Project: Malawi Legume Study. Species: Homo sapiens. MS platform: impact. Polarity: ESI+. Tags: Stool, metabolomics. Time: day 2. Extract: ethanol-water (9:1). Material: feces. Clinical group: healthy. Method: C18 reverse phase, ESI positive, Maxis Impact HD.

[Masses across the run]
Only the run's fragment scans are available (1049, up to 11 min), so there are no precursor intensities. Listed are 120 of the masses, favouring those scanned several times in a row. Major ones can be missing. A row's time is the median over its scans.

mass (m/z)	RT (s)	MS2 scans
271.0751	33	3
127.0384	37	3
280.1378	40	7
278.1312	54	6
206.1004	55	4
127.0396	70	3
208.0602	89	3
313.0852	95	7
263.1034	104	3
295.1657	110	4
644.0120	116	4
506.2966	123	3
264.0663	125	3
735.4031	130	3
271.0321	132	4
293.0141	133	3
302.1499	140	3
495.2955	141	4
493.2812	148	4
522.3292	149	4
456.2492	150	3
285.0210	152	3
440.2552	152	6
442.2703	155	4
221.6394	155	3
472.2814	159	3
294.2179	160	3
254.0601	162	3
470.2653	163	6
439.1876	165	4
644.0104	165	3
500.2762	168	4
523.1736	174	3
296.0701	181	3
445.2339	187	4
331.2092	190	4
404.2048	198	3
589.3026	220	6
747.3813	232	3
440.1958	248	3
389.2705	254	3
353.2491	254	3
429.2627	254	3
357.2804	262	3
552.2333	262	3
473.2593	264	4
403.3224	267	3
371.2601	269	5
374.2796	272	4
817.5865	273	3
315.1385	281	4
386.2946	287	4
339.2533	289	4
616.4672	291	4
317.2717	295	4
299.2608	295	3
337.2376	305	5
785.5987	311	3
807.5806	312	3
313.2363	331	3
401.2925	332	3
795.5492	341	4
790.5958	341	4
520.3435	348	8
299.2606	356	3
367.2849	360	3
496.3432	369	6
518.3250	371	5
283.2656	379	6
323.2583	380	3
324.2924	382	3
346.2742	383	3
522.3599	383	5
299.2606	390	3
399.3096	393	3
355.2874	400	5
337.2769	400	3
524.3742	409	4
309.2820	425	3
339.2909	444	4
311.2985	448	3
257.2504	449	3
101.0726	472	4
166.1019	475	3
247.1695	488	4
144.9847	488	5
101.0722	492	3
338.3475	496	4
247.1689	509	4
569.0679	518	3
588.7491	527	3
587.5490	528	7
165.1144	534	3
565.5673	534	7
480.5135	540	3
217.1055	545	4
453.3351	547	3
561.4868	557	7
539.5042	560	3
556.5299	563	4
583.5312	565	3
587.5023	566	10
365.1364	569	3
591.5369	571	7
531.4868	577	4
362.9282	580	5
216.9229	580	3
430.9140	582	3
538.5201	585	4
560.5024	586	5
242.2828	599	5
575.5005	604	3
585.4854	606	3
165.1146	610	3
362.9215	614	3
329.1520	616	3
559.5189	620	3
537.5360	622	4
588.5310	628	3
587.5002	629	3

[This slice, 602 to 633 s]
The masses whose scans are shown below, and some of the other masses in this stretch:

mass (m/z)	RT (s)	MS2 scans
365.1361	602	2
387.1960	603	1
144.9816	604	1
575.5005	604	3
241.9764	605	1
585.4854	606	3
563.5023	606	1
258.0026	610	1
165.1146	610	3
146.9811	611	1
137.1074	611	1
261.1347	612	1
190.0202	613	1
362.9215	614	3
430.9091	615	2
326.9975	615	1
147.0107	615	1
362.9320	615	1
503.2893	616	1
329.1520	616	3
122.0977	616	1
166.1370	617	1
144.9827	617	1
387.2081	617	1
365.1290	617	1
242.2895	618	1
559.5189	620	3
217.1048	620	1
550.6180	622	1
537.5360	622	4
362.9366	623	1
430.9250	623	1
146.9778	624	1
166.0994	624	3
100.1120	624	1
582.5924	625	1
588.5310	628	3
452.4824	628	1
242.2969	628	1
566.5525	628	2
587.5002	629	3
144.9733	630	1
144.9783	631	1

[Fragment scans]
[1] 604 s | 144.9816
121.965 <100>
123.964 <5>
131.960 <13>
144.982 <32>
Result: Likely inorganic or metal-containing ion. This scan alone may not settle the call. (p = 0.75)

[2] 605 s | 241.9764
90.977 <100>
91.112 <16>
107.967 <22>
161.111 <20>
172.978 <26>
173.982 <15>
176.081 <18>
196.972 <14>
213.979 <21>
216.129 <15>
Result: Ion formula probably C10H6Cl2NO2+. This scan alone may not settle the call.

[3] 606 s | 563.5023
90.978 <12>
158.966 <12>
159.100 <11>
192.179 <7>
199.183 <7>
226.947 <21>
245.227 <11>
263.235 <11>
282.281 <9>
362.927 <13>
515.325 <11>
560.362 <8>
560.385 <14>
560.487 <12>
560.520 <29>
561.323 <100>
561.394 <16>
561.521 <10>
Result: Ion formula probably C36H67O4+. This scan alone may not settle the call. Much of the strong signal is not assigned to this ion.

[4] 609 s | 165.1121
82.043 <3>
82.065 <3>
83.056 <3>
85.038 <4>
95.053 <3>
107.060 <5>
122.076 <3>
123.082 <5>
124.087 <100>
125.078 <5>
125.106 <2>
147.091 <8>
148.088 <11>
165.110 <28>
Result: Ion formula probably C6H14N4Na+. This ion alone may not settle the call. (p = 0.85).
Fragment ions:
  165.110 C6H14N4Na+ (precursor)
  124.087 C6H10N3+

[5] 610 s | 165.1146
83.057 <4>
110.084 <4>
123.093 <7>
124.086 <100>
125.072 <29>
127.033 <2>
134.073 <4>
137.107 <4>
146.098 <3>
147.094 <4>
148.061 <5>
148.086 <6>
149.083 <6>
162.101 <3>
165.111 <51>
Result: Ranked ion formulas (unconfirmed): C8H13N4+ 0.92. If C8H13N4+: peaks explained: 149.083 C7H9N4+, 148.086 C8H10N3+, 124.086 C6H10N3+, 123.093 C7H11N2+.

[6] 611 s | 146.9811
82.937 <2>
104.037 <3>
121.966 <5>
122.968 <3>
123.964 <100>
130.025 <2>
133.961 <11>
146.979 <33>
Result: Likely inorganic or metal-containing ion. (p = 0.80)

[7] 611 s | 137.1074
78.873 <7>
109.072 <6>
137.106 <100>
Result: The ion is C8H13N2+. This scan alone may not settle the call.

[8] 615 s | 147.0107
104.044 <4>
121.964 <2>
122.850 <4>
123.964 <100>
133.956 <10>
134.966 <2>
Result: Likely inorganic or metal-containing ion. This scan alone may not settle the call. (p = 0.63)

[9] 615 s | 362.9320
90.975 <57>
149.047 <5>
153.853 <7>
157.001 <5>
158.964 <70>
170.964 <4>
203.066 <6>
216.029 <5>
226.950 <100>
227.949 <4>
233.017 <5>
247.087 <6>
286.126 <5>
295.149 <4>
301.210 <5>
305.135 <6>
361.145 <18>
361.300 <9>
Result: Reads as salt cluster ion (C2H9O10SNa6+). (p = 0.97)

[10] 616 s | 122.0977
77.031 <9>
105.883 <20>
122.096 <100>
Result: Ion formula probably C8H12N+. This scan alone may not settle the call.

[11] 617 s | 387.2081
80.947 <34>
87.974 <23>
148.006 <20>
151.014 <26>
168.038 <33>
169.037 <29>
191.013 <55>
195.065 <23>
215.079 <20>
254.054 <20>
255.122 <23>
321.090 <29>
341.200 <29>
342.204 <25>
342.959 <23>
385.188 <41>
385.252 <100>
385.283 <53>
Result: Ion formula probably C20H27N4O4+. This scan alone may not settle the call.

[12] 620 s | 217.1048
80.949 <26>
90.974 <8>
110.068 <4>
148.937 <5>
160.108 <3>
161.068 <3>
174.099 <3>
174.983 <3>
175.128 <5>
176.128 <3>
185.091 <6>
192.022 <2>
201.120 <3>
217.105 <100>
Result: Likely inorganic or metal-containing ion. This scan alone may not settle the call. (p = 0.78)

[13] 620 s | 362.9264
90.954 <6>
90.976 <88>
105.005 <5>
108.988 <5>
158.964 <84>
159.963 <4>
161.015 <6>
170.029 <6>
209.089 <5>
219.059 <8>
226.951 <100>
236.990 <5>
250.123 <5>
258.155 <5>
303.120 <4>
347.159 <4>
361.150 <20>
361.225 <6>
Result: Likely salt cluster ion. (p = 0.80)

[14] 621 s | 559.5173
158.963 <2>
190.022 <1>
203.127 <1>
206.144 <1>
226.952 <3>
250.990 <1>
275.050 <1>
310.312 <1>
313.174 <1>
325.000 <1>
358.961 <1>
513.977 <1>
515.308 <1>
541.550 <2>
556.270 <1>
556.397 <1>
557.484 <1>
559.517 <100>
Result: Ion formula probably C34H68N2NaO2+. This ion alone may not settle the call.

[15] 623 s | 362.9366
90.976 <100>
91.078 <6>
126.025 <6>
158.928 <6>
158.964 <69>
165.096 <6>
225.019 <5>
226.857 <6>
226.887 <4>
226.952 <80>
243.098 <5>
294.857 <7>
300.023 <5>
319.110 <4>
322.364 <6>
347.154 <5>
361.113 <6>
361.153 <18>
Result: Likely inorganic or metal-containing ion. (p = 0.80)

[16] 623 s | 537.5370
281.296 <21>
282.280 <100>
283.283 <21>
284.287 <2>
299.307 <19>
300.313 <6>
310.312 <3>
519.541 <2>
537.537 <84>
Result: [M+H]+ of C34H68N2O2; a weak lead is N-[2-(hexadecanoylamino)ethyl]hexadecanamide, CCCCCCCCCCCCCCCC(=O)NCCNC(=O)CCCCCCCCCCCCCCC or something close to it. (p = 0.66). Likely class: Fatty Acyls.
Fragment ions:
  537.537 C34H69N2O2+ (precursor)
  299.307 C18H39N2O+
  282.280 C18H36NO+
  281.296 C18H37N2+

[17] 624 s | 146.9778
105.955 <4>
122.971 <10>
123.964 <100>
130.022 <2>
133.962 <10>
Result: Likely inorganic or metal-containing ion. (p = 0.80)

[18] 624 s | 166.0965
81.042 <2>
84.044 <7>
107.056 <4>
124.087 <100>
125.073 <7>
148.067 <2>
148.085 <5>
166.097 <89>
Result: C8H12N3O+; most likely C8H11N3O as [M+H]+. No structure assigned. (p = 0.90).
Possible structures for C8H11N3O [M+H]+ (probability):
  CC(=O)Nc1ccc(C)c(N)n1 (in silico): 0.08
  CC(=O)Nc1cc(C)cc(N)n1 (in silico): 0.04
  CC(=O)Nc1nc(N)ccc1C (in silico): 0.03
  something else: 0.85
Fragment ions:
  166.097 C8H12N3O+ (precursor)
  124.087 C6H10N3+ (C2H2O lost)
  84.044 C4H6NO+ (C4H6N2 lost)

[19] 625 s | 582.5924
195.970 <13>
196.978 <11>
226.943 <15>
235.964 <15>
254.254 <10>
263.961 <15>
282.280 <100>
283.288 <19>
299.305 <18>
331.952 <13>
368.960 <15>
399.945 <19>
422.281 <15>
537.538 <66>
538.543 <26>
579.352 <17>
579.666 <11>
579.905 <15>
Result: [M+NH4]+ of C36H72N2O2; a weak lead is N-[2-(hexadecanoylamino)ethyl]octadecanamide, CCCCCCCCCCCCCCCCCC(=O)NCCNC(=O)CCCCCCCCCCCCCCC or something close to it. This scan alone may not settle the call. (p = 0.69).
Fragment ions:
  537.538 C34H69N2O2+ (C2H7N lost)
  299.305 C18H39N2O+
  282.280 C18H36NO+

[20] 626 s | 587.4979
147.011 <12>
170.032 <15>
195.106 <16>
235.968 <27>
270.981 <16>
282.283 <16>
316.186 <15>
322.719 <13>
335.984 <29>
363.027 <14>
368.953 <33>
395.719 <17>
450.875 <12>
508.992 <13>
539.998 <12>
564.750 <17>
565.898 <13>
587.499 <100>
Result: Ion formula probably C36H68NaO4+. This ion alone may not settle the call.

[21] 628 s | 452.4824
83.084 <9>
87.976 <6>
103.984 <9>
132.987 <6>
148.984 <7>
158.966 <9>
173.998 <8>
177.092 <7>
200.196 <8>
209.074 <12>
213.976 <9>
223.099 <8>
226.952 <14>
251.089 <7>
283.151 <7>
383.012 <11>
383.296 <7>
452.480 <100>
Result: Ion formula probably C30H62NO+. This scan alone may not settle the call.

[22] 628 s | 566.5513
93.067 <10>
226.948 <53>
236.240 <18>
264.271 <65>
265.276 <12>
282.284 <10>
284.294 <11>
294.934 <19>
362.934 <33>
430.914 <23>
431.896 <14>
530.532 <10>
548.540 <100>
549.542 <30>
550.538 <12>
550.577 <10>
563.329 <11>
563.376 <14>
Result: The ion is C36H72NO3+.

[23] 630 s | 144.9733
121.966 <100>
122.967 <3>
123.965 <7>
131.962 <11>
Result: Likely inorganic or metal-containing ion. This scan alone may not settle the call. (p = 0.58)

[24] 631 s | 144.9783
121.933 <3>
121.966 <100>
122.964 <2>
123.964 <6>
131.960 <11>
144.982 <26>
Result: Likely inorganic or metal-containing ion. This scan alone may not settle the call. (p = 0.62)

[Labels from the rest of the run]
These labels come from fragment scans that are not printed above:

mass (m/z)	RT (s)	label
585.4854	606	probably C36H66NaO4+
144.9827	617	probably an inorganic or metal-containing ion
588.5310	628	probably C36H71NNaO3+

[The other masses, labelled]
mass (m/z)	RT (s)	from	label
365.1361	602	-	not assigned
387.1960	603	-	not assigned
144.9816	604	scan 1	probably an inorganic or metal-containing ion
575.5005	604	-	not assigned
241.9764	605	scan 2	tentatively C10H6Cl2NO2+
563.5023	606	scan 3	tentatively C36H67O4+ (the spectrum may be mixed)
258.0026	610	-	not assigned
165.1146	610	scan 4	tentatively C6H14N4Na+
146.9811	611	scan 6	probably an inorganic or metal-containing ion
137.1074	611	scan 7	probably C8H13N2+
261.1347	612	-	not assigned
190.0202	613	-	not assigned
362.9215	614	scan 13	probably a salt cluster ion
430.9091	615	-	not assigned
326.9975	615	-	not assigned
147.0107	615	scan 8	probably an inorganic or metal-containing ion
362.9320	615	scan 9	probably a salt cluster ion
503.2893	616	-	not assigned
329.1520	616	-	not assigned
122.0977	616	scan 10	tentatively C8H12N+
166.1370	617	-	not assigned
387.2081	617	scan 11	tentatively C20H27N4O4+
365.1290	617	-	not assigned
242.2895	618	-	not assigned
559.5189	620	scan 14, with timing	probably [M+Na]+ of the molecule that gives 537.5360 (tentatively N-[2-(hexadecanoylamino)ethyl]hexadecanamide or an isomer), usually a lab contaminant
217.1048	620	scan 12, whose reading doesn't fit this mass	not assigned
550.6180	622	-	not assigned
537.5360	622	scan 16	tentatively N-[2-(hexadecanoylamino)ethyl]hexadecanamide or an isomer, C34H68N2O2 [M+H]+, usually a lab contaminant
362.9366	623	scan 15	probably an inorganic or metal-containing ion
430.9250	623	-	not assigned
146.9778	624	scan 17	probably an inorganic or metal-containing ion
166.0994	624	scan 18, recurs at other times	probably C8H11N3O [M+H]+ (perhaps background, or a peak's tail)
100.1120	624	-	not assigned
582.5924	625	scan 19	tentatively N-[2-(hexadecanoylamino)ethyl]octadecanamide or an isomer, C36H72N2O2 [M+NH4]+, usually a lab contaminant
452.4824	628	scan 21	tentatively C30H62NO+
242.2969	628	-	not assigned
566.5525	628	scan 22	probably C36H72NO3+
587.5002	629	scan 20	tentatively C36H68NaO4+
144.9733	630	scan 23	probably an inorganic or metal-containing ion
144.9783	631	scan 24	probably an inorganic or metal-containing ion

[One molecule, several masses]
- At 622 s, 2 masses probably come from one molecule, tentatively N-[2-(hexadecanoylamino)ethyl]hexadecanamide or an isomer (C34H68N2O2), usually a lab contaminant: 537.5360 [M+H]+ and 559.5189 [M+Na]+.